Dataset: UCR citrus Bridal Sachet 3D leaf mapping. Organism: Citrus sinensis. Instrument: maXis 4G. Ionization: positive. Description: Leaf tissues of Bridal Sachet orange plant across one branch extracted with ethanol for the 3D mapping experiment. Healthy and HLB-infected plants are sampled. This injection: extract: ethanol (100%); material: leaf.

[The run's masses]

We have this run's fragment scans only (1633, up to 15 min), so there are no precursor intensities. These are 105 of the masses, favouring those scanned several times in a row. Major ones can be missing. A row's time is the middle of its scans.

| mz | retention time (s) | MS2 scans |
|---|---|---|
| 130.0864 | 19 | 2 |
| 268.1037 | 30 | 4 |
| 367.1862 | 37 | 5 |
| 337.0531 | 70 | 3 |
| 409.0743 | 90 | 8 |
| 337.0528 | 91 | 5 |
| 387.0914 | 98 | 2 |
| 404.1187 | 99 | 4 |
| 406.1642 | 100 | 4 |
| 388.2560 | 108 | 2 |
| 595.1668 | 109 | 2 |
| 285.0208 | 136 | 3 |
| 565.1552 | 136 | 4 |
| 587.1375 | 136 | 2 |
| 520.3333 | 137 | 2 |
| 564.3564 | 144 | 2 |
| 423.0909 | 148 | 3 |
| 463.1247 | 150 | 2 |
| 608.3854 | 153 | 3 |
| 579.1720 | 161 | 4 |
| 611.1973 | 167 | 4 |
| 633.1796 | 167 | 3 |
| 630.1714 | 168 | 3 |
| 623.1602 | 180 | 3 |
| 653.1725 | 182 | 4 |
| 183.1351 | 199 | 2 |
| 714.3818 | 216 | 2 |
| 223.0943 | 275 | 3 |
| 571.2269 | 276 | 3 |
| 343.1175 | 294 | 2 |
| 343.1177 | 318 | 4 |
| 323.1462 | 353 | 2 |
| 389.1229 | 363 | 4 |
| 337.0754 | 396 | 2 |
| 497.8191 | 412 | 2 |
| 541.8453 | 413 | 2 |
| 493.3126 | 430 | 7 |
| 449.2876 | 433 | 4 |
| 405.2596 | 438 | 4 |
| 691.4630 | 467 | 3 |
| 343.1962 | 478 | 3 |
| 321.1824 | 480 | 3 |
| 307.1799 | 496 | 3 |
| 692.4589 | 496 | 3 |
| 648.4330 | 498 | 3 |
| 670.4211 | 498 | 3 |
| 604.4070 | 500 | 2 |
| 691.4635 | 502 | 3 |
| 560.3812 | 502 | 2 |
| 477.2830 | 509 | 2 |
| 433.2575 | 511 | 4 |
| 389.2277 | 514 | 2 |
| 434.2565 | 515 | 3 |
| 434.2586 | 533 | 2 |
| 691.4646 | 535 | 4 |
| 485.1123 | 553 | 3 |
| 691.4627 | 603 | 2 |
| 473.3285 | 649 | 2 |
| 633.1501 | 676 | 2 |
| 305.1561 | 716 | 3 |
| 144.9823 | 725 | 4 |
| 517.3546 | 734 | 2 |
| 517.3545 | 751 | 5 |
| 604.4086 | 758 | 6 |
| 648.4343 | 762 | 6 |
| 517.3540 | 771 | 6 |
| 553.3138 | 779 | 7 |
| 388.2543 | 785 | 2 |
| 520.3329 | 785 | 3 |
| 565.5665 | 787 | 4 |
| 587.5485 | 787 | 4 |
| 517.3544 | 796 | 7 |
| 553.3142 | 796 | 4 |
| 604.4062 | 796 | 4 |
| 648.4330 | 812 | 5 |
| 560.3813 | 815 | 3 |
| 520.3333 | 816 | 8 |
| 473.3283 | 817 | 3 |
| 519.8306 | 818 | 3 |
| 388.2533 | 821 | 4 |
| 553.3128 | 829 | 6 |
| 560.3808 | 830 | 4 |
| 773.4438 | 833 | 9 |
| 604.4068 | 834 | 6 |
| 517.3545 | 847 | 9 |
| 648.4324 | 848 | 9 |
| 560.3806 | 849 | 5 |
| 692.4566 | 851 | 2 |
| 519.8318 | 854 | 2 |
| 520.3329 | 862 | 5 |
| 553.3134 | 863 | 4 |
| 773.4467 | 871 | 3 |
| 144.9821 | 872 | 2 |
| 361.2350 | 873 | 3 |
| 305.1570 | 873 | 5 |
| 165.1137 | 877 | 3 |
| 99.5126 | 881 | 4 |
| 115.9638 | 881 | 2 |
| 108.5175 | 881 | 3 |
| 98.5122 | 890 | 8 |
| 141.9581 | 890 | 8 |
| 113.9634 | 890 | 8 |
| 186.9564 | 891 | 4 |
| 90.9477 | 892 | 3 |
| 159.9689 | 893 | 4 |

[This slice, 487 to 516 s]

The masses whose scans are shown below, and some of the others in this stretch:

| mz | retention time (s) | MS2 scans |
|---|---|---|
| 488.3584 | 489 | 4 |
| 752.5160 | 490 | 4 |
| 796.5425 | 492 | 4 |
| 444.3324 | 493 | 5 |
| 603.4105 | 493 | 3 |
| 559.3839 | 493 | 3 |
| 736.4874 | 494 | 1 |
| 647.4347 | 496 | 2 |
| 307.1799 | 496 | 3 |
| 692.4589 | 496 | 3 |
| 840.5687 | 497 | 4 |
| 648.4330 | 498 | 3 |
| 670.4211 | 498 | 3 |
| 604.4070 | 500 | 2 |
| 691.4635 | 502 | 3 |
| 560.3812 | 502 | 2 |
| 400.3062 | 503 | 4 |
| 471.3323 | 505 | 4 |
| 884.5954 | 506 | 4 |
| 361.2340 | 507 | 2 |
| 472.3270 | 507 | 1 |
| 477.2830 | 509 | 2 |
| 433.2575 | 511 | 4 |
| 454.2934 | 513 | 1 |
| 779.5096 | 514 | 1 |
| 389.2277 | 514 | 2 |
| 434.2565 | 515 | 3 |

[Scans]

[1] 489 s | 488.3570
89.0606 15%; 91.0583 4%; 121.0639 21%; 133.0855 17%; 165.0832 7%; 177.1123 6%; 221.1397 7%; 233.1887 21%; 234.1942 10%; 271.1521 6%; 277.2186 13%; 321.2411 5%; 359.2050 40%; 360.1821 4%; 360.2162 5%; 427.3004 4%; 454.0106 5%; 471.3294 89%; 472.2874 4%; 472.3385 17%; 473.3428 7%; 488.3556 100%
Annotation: Likely CC(C)(C)CC(C)(C)c1ccc(OCCOCCOCCOCCOCCOCCO)cc1 (C26H46O7, [M+NH4]+). Likely class: Benzene and substituted derivatives. This scan alone may not settle the call.
Peak assignments: m/z 121.0639 C8H9O+; m/z 271.1521 C14H23O5+; m/z 359.2050 C18H31O7+ (*c1ccc(OCCOCCOCCOCCOCCOCCO)cc1); m/z 427.3004 C24H43O6+ (*OCCOCCOCCOCCOCCOc1ccc(C(C)(C)CC(C)(C)C)cc1); m/z 471.3294 C26H47O7+; m/z 488.3556 C26H50NO7+ (precursor)
Possible structures for C26H46O7 [M+NH4]+ (probability): CC(C)(C)CC(C)(C)c1ccc(OCCOCCOCCOCCOCCOCCO)cc1, p=73%; something else, p=27%

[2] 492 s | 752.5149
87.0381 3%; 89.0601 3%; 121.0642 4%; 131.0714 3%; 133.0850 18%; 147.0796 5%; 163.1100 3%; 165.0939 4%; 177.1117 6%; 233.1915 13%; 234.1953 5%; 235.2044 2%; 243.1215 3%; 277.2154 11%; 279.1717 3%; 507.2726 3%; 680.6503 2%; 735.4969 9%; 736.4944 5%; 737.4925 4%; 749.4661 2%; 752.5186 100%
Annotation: Ion formula probably C38H74NO13+. This scan alone may not settle the call.
Peak assignments: m/z 89.0601 C4H9O2+; m/z 121.0642 C8H9O+; m/z 147.0796 C10H11O+; m/z 163.1100 C11H15O+; m/z 235.2044 C16H27O+; m/z 243.1215 C12H19O5+; m/z 277.2154 C18H29O2+; m/z 279.1717 C20H23O+; m/z 752.5186 C38H74NO13+ (precursor)

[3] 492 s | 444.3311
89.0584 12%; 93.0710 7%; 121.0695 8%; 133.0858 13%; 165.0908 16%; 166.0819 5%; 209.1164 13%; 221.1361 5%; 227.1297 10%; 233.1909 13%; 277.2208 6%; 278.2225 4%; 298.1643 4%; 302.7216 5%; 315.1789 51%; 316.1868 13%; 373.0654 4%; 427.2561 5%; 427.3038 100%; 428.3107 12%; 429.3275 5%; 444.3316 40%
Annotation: Likely CC(C)(C)CC(C)(C)c1ccc(OCCOCCOCCOCCOCCO)cc1 (C24H42O6, [M+NH4]+). Likely class: Benzene and substituted derivatives. This scan alone may not settle the call.
Peak assignments: m/z 93.0710 C7H9+; m/z 165.0908 C10H13O2+; m/z 209.1164 C12H17O3+; m/z 315.1789 C16H27O6+ (*c1ccc(OCCOCCOCCOCCOCCO)cc1); m/z 427.3038 C24H43O6+; m/z 444.3316 C24H46NO6+ (precursor)
Possible structures for C24H42O6 [M+NH4]+ (probability): CC(C)(C)CC(C)(C)c1ccc(OCCOCCOCCOCCOCCO)cc1, p=72%; something else, p=28%

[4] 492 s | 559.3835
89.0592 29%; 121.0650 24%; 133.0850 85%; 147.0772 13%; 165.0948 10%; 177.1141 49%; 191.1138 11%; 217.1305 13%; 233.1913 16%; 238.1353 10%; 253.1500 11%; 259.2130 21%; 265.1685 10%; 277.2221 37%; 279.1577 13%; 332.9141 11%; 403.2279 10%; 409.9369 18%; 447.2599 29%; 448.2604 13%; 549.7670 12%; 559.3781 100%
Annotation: Ion formula probably C30H55O9+.

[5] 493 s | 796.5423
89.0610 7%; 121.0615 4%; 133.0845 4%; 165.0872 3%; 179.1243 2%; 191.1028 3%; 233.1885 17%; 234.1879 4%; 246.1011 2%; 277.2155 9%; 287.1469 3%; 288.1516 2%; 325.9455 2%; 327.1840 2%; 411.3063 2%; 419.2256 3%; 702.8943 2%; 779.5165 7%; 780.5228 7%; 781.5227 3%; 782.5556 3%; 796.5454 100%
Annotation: Ion formula probably C40H78NO14+.
Peak assignments: m/z 277.2155 C18H29O2+; m/z 287.1469 C14H23O6+; m/z 419.2256 C20H35O9+; m/z 779.5165 C40H75O14+; m/z 796.5454 C40H78NO14+ (precursor)
Possible structures for C40H74O14 [M+NH4]+ (probability): Triton X-100.13, CC(C)(C)CC(C)(C)c1ccc(OCCOCCOCCOCCOCCOCCOCCOCCOCCOCCOCCOCCOCCO)cc1, p=14%; CCCCCCCCc1ccc(OCCOCCOCCOCCOCCOCCOCCOCCOCCOCCOCCOCCOCCO)cc1, p=10%; something else, p=76%

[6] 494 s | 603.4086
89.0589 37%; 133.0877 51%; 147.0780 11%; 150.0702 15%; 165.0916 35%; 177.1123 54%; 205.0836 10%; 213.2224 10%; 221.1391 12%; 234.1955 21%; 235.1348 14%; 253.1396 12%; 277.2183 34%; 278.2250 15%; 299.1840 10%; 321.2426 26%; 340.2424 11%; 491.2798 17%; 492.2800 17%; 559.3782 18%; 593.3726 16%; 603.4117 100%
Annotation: Ion formula probably C32H59O10+. This scan alone may not settle the call.

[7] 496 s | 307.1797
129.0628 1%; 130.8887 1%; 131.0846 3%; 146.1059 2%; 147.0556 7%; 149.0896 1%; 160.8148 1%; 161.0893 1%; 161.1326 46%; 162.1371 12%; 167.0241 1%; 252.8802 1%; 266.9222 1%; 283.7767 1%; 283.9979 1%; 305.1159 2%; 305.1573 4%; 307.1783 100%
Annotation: The ion is C20H23N2O+. Likely class: Diazanaphthalenes. This scan alone may not settle the call.
Peak assignments: m/z 131.0846 C10H11+; m/z 147.0556 C8H7N2O+; m/z 161.1326 C12H17+; m/z 307.1783 C20H23N2O+ (precursor)

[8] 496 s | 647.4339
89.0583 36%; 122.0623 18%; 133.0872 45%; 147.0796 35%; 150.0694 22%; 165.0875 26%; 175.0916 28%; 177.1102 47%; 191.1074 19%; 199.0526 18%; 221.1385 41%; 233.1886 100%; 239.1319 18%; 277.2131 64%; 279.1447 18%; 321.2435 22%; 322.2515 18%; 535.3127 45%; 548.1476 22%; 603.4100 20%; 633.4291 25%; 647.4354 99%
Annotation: Ion formula probably C34H63O11+.
Peak assignments: m/z 89.0583 C4H9O2+; m/z 147.0796 C10H11O+; m/z 191.1074 C12H15O2+; m/z 221.1385 C10H21O5+; m/z 277.2131 C18H29O2+; m/z 279.1447 C12H23O7+; m/z 321.2435 C20H33O3+; m/z 535.3127 C26H47O11+; m/z 603.4100 C32H59O10+; m/z 647.4354 C34H63O11+ (precursor)
Possible structures for C34H62O11 [M+H]+ (probability): Oxtoxynol-10, CC(C)(C)CC(C)(C)c1ccc(OCCOCCOCCOCCOCCOCCOCCOCCOCCOCCO)cc1, p=14%; CC(C)(C)c1ccc(OCCOCCOCCOCCOCCOCCOCCOCCOCCOCCO)c(C(C)(C)C)c1, p=9%; something else, p=77%

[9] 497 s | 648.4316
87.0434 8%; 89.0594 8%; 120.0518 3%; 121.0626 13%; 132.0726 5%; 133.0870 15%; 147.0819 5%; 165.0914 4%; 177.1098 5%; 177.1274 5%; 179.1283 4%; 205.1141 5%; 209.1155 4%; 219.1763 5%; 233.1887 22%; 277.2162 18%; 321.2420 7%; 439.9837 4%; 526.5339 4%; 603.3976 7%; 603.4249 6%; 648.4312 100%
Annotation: Ion formula probably C33H62NO11+. This spectrum alone may not be enough to confirm it.
Peak assignments: m/z 87.0434 C4H7O2+; m/z 89.0594 C4H9O2+; m/z 165.0914 C10H13O2+; m/z 177.1274 C12H17O+; m/z 179.1283 C8H19O4+; m/z 209.1155 C12H17O3+; m/z 277.2162 C18H29O2+; m/z 321.2420 C20H33O3+; m/z 648.4312 C33H62NO11+ (precursor)

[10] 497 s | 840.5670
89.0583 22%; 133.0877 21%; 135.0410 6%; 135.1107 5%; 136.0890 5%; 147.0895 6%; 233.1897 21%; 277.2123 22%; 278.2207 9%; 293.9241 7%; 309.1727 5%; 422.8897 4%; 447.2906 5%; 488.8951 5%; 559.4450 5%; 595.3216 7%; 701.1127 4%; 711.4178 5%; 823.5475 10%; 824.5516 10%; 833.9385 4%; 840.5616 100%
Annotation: Ion formula probably C42H82NO15+. This scan alone may not settle the call.

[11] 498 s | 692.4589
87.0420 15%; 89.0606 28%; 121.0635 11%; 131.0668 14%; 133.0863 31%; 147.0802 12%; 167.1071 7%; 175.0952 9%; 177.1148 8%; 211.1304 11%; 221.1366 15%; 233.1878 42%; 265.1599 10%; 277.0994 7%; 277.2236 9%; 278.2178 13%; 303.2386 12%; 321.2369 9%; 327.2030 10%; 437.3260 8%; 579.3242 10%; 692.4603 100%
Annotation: Ion formula probably C36H67O12+. What was isolated is the M+1 isotope of that ion.

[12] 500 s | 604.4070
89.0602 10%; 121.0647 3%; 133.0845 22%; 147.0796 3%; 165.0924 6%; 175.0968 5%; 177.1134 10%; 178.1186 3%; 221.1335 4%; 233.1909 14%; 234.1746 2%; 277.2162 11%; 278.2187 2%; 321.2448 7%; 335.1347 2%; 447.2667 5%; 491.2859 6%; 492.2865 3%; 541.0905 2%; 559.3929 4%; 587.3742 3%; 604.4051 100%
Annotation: Ion formula probably C28H62NO10S+. This spectrum alone may not be enough to confirm it.
Peak assignments: m/z 89.0602 C4H9O2+; m/z 121.0647 C8H9O+; m/z 147.0796 C10H11O+; m/z 165.0924 C7H17O2S+; m/z 175.0968 C8H15O4+; m/z 321.2448 C17H37O3S+; m/z 604.4051 C28H62NO10S+ (precursor)

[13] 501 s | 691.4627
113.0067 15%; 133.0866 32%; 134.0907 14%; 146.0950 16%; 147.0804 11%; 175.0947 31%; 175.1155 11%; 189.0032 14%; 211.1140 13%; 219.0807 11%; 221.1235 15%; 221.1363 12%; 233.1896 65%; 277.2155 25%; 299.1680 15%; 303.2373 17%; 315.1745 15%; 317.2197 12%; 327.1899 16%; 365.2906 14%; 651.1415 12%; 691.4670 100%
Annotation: Ion formula probably C36H67O12+.

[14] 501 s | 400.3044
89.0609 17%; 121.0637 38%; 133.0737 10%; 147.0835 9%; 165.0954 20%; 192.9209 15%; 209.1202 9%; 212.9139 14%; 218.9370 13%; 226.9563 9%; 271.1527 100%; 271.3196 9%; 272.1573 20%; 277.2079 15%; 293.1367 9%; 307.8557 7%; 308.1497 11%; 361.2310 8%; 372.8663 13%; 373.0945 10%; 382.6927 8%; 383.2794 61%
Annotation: Ion formula probably C22H42NO5+.
Peak assignments: m/z 121.0637 C8H9O+; m/z 271.1527 C14H23O5+; m/z 383.2794 C22H39O5+

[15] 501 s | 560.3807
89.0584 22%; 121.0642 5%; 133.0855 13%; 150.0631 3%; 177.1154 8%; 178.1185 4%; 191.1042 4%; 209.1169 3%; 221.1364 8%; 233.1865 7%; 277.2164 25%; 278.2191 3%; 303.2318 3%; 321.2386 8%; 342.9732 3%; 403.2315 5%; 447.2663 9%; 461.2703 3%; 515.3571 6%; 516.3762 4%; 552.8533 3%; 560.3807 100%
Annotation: Ion formula probably C29H54NO9+. This scan alone may not settle the call.
Peak assignments: m/z 89.0584 C4H9O2+; m/z 121.0642 C8H9O+; m/z 191.1042 C12H15O2+; m/z 209.1169 C12H17O3+; m/z 221.1364 C10H21O5+; m/z 277.2164 C18H29O2+; m/z 303.2318 C20H31O2+; m/z 321.2386 C20H33O3+; m/z 403.2315 C20H35O8+; m/z 461.2703 C23H41O9+; m/z 515.3571 C28H51O8+; m/z 560.3807 C29H54NO9+ (precursor)

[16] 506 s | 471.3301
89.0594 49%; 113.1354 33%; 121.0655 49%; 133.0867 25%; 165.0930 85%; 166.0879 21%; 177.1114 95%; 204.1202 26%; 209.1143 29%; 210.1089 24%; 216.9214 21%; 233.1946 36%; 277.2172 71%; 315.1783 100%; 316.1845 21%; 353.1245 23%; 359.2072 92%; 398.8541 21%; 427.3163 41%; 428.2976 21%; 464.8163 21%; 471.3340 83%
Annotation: Ion formula probably C26H47O7+. Much of the strong signal is not assigned to this ion.

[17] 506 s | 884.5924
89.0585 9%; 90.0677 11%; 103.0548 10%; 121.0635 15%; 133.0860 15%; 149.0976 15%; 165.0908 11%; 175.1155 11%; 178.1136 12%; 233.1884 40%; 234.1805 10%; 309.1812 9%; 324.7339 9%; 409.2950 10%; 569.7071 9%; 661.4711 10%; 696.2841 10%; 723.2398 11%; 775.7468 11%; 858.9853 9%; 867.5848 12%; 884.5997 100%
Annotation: Low-mass fragments fit 103.0548 C8H7+, 89.0585 C4H9O2+. Commonly read as 89.0585 (polyethylene glycol unit), though other structures fit.

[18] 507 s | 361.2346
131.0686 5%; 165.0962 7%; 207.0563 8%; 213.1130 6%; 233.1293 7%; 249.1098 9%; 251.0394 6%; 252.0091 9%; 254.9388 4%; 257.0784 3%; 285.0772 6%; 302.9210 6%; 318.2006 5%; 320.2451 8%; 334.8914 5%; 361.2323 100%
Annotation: Ion formula probably C20H34NaO4+. This scan alone may not settle the call.

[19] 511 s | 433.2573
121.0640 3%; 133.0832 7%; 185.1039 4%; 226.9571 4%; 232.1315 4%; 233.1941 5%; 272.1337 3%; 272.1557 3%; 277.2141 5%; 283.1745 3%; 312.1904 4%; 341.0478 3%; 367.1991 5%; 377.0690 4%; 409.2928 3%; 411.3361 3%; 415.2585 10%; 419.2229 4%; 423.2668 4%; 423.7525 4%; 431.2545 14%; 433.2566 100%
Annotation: The ion is C23H38NaO6+. This ion alone may not settle the call.

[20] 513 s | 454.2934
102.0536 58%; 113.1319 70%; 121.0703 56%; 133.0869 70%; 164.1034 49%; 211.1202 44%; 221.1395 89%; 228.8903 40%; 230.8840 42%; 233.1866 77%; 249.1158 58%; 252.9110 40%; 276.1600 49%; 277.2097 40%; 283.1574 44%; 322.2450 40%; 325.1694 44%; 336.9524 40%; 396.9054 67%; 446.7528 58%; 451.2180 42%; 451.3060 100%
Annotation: Low-mass fragments fit 113.1319 C8H17+, 102.0536 C4H8NO2+.

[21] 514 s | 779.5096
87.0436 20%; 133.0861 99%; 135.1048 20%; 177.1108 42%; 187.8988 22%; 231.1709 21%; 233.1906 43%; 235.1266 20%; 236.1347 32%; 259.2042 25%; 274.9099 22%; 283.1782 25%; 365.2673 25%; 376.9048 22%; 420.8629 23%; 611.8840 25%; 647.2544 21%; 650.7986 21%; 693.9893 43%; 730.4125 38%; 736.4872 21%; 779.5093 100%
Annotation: Ion formula probably C40H75O14+. This ion alone may not settle the call. Much of the strong signal is not assigned to this ion.

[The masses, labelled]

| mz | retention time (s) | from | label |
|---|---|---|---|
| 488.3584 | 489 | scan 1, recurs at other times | likely CC(C)(C)CC(C)(C)c1ccc(OCCOCCOCCOCCOCCOCCO)cc1, C26H46O7 [M+NH4]+, usually a lab contaminant (perhaps background, or a peak's tail) |
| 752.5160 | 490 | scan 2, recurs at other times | tentatively C38H74NO13+ (perhaps background, or a peak's tail) |
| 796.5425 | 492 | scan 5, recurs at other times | tentatively C40H78NO14+ (perhaps background, or a peak's tail) |
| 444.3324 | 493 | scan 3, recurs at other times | likely CC(C)(C)CC(C)(C)c1ccc(OCCOCCOCCOCCOCCO)cc1, C24H42O6 [M+NH4]+, usually a lab contaminant (perhaps background, or a peak's tail) |
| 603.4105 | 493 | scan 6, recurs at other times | tentatively C32H59O10+ (perhaps background, or a peak's tail) |
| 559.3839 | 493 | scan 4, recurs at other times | tentatively C30H55O9+ (perhaps background, or a peak's tail) |
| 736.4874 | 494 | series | likely an ethoxylated polymer, in a series 44.026 Da apart in neutral mass |
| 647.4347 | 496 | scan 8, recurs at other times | tentatively C34H63O11+ (perhaps background, or a peak's tail) |
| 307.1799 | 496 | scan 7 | probably C20H23N2O+ |
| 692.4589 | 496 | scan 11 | perhaps an isotope peak of C36H67O12+, in a PEG-type series, so probably a contaminant |
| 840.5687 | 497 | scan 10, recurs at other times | tentatively C42H82NO15+ (perhaps background, or a peak's tail) |
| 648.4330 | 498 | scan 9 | tentatively C33H62NO11+, in a PEG-type series, so probably a contaminant |
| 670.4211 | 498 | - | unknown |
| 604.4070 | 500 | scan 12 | tentatively C28H62NO10S+, in a PEG-type series, so probably a contaminant |
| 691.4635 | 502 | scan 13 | tentatively C36H67O12+ |
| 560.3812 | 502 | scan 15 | tentatively C29H54NO9+, in a PEG-type series, so probably a contaminant |
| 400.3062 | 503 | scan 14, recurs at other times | tentatively C22H42NO5+ (perhaps background, or a peak's tail) |
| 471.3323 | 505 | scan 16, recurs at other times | tentatively C26H47O7+ (the spectrum may be mixed) (perhaps background, or a peak's tail) |
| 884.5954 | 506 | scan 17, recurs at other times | unknown (perhaps background, or a peak's tail) |
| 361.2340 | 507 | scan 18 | tentatively C20H34NaO4+ |
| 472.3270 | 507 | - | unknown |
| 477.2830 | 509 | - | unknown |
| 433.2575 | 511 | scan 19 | probably C23H38NaO6+ |
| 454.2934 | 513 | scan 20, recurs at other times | unknown (perhaps background, or a peak's tail) |
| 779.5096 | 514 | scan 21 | tentatively C40H75O14+ (the spectrum may be mixed) |
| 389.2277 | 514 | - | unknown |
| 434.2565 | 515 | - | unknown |